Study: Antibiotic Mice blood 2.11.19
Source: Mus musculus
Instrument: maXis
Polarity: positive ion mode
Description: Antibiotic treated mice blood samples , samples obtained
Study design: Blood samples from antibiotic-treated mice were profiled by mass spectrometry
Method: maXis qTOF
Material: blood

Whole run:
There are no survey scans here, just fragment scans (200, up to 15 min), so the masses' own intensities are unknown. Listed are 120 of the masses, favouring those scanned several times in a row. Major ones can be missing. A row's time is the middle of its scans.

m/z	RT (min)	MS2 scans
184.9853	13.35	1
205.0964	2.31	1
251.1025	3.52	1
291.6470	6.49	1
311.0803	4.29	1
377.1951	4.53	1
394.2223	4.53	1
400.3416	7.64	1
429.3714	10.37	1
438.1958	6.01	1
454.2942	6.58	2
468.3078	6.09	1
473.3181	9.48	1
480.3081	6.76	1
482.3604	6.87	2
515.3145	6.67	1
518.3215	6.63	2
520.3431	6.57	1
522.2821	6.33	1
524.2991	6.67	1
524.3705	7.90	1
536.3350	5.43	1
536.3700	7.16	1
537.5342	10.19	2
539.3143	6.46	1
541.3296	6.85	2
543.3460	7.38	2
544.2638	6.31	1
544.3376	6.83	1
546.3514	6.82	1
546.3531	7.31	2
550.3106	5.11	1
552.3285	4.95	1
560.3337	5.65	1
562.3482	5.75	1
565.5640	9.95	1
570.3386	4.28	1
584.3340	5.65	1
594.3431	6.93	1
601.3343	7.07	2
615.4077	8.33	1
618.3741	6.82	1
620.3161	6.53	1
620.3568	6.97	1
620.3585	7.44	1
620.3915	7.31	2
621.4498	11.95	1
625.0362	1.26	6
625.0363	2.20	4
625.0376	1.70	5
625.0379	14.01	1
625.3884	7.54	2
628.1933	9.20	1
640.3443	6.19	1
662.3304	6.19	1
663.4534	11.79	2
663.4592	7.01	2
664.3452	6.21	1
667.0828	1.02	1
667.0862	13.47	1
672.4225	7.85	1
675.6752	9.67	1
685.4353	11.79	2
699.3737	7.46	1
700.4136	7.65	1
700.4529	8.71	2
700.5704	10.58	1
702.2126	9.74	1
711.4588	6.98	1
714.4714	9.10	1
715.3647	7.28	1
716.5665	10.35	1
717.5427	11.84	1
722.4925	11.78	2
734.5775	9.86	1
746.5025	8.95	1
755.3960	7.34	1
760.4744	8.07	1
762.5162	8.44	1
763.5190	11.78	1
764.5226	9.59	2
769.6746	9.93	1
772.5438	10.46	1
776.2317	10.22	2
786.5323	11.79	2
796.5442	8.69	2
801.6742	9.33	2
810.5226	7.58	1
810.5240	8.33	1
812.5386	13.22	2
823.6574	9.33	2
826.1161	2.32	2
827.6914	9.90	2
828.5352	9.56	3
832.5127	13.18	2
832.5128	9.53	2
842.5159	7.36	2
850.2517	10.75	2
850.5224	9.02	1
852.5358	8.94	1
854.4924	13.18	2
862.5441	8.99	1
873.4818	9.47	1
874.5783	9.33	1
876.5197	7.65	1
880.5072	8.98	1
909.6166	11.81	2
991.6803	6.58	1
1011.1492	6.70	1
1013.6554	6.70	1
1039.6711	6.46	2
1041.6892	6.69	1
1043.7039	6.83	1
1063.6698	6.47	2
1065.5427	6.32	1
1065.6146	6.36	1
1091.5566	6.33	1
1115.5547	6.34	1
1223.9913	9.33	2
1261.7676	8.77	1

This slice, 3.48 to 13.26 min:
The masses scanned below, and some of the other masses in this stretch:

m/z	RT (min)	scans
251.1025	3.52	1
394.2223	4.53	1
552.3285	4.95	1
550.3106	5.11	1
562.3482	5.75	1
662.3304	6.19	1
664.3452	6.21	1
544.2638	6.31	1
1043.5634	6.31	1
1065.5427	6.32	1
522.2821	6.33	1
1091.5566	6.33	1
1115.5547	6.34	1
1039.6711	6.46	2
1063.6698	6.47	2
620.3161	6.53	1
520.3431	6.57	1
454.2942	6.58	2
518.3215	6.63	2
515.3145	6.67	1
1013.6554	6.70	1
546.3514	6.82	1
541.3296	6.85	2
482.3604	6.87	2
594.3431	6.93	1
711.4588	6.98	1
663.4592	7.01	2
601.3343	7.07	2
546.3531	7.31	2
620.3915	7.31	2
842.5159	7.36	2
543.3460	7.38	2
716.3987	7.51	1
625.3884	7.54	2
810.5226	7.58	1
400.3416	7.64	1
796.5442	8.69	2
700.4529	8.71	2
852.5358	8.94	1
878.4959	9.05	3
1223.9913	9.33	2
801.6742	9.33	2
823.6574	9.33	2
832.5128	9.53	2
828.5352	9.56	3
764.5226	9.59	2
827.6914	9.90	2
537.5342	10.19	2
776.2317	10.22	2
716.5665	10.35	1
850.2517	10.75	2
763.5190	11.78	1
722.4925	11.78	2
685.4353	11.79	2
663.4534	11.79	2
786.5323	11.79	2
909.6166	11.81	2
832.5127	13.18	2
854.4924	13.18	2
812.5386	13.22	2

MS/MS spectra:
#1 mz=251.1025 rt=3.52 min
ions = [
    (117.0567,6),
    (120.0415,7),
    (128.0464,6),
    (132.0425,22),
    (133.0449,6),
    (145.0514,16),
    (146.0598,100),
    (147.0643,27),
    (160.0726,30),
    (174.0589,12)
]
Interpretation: Formula candidates: C12H15N2O4+ 0.70. If right, neutral C12H14N2O4, [M+H]+.

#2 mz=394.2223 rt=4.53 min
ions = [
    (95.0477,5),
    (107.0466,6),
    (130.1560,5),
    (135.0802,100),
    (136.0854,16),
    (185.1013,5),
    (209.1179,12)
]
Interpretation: Likely Bisphenol A bis(2,3-dihydroxypropyl) ether, CC(C)(c1ccc(OCC(O)CO)cc1)c1ccc(OCC(O)CO)cc1 (C21H28O6, [M+NH4]+). Likely class: Benzene and substituted derivatives.
Ranked candidates for C21H28O6 [M+NH4]+:
Bisphenol A bis(2,3-dihydroxypropyl) ether, CC(C)(c1ccc(OCC(O)CO)cc1)c1ccc(OCC(O)CO)cc1 (79%)
none of these (21%)
Assigned peaks:
95.0477 C6H7O+
135.0802 C9H11O+
209.1179 C12H17O3+ from *C(C)(C)c1ccc(OCC(O)CO)cc1

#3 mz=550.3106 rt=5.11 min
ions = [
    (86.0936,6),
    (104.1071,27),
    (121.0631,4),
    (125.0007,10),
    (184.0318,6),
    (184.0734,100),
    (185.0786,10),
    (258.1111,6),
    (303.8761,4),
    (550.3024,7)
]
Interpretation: Likely formula C26H48NO9P ([M+H]+, ion C26H49NO9P+). Likely class: Glycerophospholipids.
Assigned peaks:
104.1071 C5H14NO+
121.0631 C8H9O+
125.0007 C2H6O4P+

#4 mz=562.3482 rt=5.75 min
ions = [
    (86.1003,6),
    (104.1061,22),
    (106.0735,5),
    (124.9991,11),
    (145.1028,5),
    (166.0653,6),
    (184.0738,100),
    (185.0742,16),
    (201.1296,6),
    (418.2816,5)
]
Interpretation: Probably PC 20:2, C28H52NO8P, as [M+H]+.
Assigned peaks:
104.1061 C5H14NO+
124.9991 C2H6O4P+
166.0653 C12H8N+

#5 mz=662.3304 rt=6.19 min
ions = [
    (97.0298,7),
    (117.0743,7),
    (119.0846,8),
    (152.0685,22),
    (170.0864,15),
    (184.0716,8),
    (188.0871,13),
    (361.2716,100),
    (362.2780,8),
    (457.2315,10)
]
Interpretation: Likely formula C29H54NO12P ([M+Na]+, ion C29H54NNaO12P+). Another ion of the same compound would help confirm this.
Assigned peaks:
119.0846 C9H11+
152.0685 C6H11NNaO2+

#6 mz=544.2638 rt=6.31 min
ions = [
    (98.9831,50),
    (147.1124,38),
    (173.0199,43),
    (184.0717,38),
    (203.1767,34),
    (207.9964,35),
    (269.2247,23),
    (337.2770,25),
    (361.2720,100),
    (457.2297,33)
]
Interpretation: Tentatively the lipid LPS 18:2 (C24H44NO9P, [M+Na]+). Another ion of the same compound would help confirm this.
Assigned peaks:
207.9964 C3H8NNaO6P+
457.2297 C21H39NaO7P+

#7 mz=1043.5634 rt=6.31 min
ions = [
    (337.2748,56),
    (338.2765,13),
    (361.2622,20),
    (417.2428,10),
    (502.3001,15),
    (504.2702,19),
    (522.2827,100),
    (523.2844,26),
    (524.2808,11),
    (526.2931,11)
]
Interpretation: Appears at about the same time as scan 6, and together they fit one molecule, C24H44NO9P, as [M+Na]+ there and [2M+H]+ here. So this ion is probably C48H89N2O18P2+.

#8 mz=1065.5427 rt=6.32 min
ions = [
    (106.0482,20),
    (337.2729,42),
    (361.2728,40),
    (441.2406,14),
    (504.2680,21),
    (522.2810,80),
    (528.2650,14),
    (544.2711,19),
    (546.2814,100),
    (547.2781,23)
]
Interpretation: Comes out with scan 6, and the two masses fit one molecule, C24H44NO9P, as [M+Na]+ there and [2M+Na]+ here. That would make the ion C48H88N2NaO18P2+.

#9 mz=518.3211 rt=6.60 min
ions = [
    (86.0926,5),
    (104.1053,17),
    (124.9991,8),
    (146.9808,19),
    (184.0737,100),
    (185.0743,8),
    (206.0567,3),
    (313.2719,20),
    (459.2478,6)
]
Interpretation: Ion formula C24H50NNaO7P+; adduct and structure open.
Assigned peaks:
146.9808 C2H5NaO4P+
313.2719 C19H37O3+
459.2478 C21H41NaO7P+

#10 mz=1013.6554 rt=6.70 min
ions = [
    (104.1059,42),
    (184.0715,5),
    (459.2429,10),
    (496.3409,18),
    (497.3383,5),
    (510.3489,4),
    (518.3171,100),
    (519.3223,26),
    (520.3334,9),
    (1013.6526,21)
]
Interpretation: Tentative composition C48H100N2NaO14P2+.
Assigned peaks:
104.1059 C5H14NO+

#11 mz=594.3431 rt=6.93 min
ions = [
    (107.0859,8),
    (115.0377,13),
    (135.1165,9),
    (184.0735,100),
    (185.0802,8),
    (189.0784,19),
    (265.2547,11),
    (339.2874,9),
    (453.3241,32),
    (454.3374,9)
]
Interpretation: Tentative composition C28H53NO10P+. A better scan would help confirm this.
Assigned peaks:
107.0859 C8H11+
115.0377 C5H7O3+
135.1165 C10H15+
185.0802 C9H13O4+
339.2874 C21H39O3+

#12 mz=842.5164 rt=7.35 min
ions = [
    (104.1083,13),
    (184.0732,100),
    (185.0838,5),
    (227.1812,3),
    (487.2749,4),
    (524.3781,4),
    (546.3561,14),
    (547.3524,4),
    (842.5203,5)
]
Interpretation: Tentative composition C44H77NO12P+.
Ranked candidates for C44H76NO12P [M+H]+:
CCCCCC(O)C=CC1C(O)CC(O)C1CC=CCC(=O)OCC(COP(=O)([O-])OCC[N+](C)(C)C)OC(=O)CCCCCCCCc1oc(CCC)c(C)c1C (10%)
CCCCCC(O)C=CC1C(O)CC(O)C1CC=CCC(=O)OC(COC(=O)CCCCCCCCc1oc(CCC)c(C)c1C)COP(=O)([O-])OCC[N+](C)(C)C (9%)
CC=CC=CC(=O)OCCCCCCCCCCCC(=O)OCC(COP(=O)([O-])OCC[N+](C)(C)C)OC(=O)CCCCCCCCCCCOC(=O)C=CC=CC (4%)
none of these (77%)
Assigned peaks:
524.3781 C26H54NO9+
546.3561 C28H53NO7P+
547.3524 C32H52O5P+
842.5203 precursor

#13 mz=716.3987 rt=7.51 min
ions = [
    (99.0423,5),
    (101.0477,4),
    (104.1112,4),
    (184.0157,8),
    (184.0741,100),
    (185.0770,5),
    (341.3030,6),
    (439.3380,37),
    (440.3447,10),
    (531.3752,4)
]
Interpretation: Tentative composition C32H63NO14P+. Another ion of the same compound would help confirm this.
Assigned peaks:
184.0157 C7H7NO3P+
341.3030 C21H41O3+
439.3380 C26H47O5+

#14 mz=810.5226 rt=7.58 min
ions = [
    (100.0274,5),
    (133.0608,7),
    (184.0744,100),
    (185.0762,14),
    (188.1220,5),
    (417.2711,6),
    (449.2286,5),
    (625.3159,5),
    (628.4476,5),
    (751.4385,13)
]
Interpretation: Tentative composition C42H78NNaO10P+. Another ion of the same compound would help confirm this.
Assigned peaks:
133.0608 C7H10NaO+
628.4476 C36H64NNaO4P+

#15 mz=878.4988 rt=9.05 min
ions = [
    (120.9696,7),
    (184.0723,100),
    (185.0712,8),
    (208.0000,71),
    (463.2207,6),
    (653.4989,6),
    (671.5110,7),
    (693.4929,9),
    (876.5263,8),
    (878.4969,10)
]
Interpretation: Tentative composition C48H74NNaO10P+. A better scan would help confirm this.
Assigned peaks:
120.9696 C2H2O4P+
878.4969 precursor

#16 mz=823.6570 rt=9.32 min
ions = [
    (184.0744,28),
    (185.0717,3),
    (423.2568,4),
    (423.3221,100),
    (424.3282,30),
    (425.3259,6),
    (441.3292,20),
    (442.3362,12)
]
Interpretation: Ion formula C54H88NaO4+; adduct and structure open. Likely class: Steroids and steroid derivatives.
Assigned peaks:
441.3292 C27H46NaO3+

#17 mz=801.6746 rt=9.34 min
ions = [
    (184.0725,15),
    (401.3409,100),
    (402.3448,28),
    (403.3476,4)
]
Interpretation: Ion formula C54H89O4+; adduct and structure open. Likely class: Steroids and steroid derivatives.
Assigned peaks:
401.3409 C27H45O2+

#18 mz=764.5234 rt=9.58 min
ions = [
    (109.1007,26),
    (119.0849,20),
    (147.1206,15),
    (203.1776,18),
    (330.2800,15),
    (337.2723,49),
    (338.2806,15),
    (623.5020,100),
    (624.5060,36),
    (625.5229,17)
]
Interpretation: Ion formula C43H75NO8P+; adduct and structure open. Likely class: Glycerophospholipids.
Assigned peaks:
109.1007 C8H13+
119.0849 C9H11+
203.1776 C15H23+
330.2800 C22H36NO+
337.2723 C21H37O3+
623.5020 C41H67O4+
625.5229 C41H69O4+

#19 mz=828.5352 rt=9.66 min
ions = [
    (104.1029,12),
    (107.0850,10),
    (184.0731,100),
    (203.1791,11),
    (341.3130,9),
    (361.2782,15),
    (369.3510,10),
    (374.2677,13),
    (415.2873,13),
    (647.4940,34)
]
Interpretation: Tentative composition C44H79NO11P+.
Ranked candidates for C44H78NO11P [M+H]+:
CCCCCC=CCC1C(=CC2OC2CCCC(=O)OC(COC(=O)CCCCCCCCCCCCCCC)COP(=O)([O-])OCC[N+](C)(C)C)C(=O)CC1O (29%)
CCC=CCC(O)C=CC1C2CC(OO2)C1CC=CCCCC(=O)OC(COC(=O)CCCCCCCCCCCCCCC)COP(=O)([O-])OCC[N+](C)(C)C (3%)
none of these (68%)
Assigned peaks:
107.0850 C8H11+
203.1791 C15H23+
369.3510 C27H45+
374.2677 C23H36NO3+

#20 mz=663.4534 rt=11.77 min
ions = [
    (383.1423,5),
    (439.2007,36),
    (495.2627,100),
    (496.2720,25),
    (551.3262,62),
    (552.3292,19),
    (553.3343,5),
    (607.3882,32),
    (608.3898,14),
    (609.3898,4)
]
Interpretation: C42H63O4P, seen as [M+H]+. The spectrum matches Tris(2,4-di-tert-butylphenyl)phosphate, CC(C)(C)c1ccc(OP(=O)(Oc2ccc(C(C)(C)C)cc2C(C)(C)C)Oc2ccc(C(C)(C)C)cc2C(C)(C)C)c(C(C)(C)C)c1 (MSI level 2). Belongs to Organic acids and derivatives / Organic phosphoric acids and derivatives.
Assigned peaks:
383.1423 C22H24O4P+
439.2007 C26H32O4P+
495.2627 C30H40O4P+
551.3262 C34H48O4P+
607.3882 C38H56O4P+

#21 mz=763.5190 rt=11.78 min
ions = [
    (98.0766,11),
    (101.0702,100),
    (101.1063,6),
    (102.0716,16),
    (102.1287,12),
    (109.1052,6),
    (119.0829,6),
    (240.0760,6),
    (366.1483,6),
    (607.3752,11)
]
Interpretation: Low-mass fragments fit 102.1287 C6H16N+, 101.1063 C5H13N2+, 101.0702 C4H9N2O+.

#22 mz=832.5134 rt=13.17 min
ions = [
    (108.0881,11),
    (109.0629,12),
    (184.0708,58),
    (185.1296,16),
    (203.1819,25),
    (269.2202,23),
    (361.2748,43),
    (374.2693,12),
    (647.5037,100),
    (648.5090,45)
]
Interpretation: phosphatidylserine; PS 40:8; C46H74NO10P; [M+H]+.
Assigned peaks:
361.2748 C23H37O3+
374.2693 C23H36NO3+

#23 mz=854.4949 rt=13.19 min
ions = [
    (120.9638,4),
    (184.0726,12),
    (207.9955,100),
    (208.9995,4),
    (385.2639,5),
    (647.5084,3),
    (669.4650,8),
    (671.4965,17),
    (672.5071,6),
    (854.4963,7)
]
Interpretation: Elutes with scan 22, and together they fit one molecule, C46H74NO10P, as [M+H]+ there and [M+Na]+ here. The ion is then C46H74NNaO10P+.

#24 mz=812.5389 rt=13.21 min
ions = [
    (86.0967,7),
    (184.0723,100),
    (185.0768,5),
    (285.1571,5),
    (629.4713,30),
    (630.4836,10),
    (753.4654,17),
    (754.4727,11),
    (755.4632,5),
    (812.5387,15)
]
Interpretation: Tentative composition C42H80NNaO10P+.
Assigned peaks:
86.0967 C5H12N+
285.1571 C13H27NaO3P+
753.4654 C39H71NaO10P+
812.5387 precursor

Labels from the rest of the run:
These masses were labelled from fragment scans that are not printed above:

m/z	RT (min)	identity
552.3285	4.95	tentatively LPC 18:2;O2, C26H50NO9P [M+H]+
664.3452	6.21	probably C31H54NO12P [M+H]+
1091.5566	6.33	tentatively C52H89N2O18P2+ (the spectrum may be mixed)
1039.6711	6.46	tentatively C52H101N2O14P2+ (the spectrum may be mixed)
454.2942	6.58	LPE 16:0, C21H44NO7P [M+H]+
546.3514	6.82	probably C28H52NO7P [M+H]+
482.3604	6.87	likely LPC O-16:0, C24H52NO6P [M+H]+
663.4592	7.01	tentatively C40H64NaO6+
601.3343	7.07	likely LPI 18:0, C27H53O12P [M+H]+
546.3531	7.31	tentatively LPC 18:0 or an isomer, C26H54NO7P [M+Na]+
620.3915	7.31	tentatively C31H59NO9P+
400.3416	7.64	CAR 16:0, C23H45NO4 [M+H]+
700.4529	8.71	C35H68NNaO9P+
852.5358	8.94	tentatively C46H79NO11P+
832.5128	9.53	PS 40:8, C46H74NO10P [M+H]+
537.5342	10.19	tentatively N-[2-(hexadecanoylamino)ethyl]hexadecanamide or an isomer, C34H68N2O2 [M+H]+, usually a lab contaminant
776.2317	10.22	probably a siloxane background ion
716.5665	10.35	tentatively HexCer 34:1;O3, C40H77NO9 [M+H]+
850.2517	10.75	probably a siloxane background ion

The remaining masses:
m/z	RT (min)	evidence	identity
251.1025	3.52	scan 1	unassigned
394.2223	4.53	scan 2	likely Bisphenol A bis(2,3-dihydroxypropyl) ether, C21H28O6 [M+NH4]+, usually a lab contaminant
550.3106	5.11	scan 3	probably C26H48NO9P [M+H]+
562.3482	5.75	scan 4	likely PC 20:2, C28H52NO8P [M+H]+
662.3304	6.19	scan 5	probably C29H54NO12P [M+Na]+
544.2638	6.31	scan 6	tentatively LPS 18:2, C24H44NO9P [M+Na]+
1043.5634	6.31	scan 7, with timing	probably [2M+H]+ of the molecule that gives 544.2638 (tentatively LPS 18:2)
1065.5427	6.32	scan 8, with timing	probably [2M+Na]+ of the molecule that gives 544.2638 (tentatively LPS 18:2)
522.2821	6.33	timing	probably [M+H]+ of the molecule that gives 544.2638 (tentatively LPS 18:2)
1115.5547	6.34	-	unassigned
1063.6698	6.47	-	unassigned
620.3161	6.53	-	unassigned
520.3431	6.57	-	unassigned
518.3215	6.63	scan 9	C24H50NNaO7P+
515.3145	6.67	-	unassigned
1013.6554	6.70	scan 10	tentatively C48H100N2NaO14P2+
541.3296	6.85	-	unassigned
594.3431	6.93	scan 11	tentatively C28H53NO10P+
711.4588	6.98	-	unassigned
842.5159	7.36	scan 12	tentatively C44H77NO12P+
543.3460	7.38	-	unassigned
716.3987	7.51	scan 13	tentatively C32H63NO14P+
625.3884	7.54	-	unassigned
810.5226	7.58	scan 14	tentatively C42H78NNaO10P+
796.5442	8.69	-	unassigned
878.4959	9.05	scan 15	tentatively C48H74NNaO10P+
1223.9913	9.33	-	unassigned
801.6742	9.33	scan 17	C54H89O4+
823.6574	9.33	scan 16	C54H88NaO4+
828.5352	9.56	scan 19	tentatively C44H79NO11P+
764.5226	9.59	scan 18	C43H75NO8P+
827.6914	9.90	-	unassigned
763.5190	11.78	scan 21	unassigned
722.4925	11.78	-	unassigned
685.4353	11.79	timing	probably [M+Na]+ of the molecule that gives 663.4534 (putatively Tris(2,4-di-tert-butylphenyl)phosphate), usually a lab contaminant
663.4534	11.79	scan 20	putatively Tris(2,4-di-tert-butylphenyl)phosphate, C42H63O4P [M+H]+, usually a lab contaminant
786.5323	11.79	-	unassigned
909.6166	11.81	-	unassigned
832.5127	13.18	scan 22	PS 40:8, C46H74NO10P [M+H]+
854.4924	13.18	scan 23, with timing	probably [M+Na]+ of the molecule that gives 832.5127 (PS 40:8)
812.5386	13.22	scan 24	tentatively C42H80NNaO10P+

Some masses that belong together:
- At 6.31 min, 4 masses probably come from one molecule, tentatively LPS 18:2 (C24H44NO9P): 544.2638 [M+Na]+, 522.2821 [M+H]+, 1043.5634 [2M+H]+ and 1065.5427 [2M+Na]+.
- At 11.79 min, 2 masses probably come from one molecule, putatively Tris(2,4-di-tert-butylphenyl)phosphate (C42H63O4P), usually a lab contaminant: 663.4534 [M+H]+ and 685.4353 [M+Na]+.
- At 13.18 min, 2 masses probably come from one molecule, PS 40:8 (C46H74NO10P): 832.5127 [M+H]+ and 854.4924 [M+Na]+.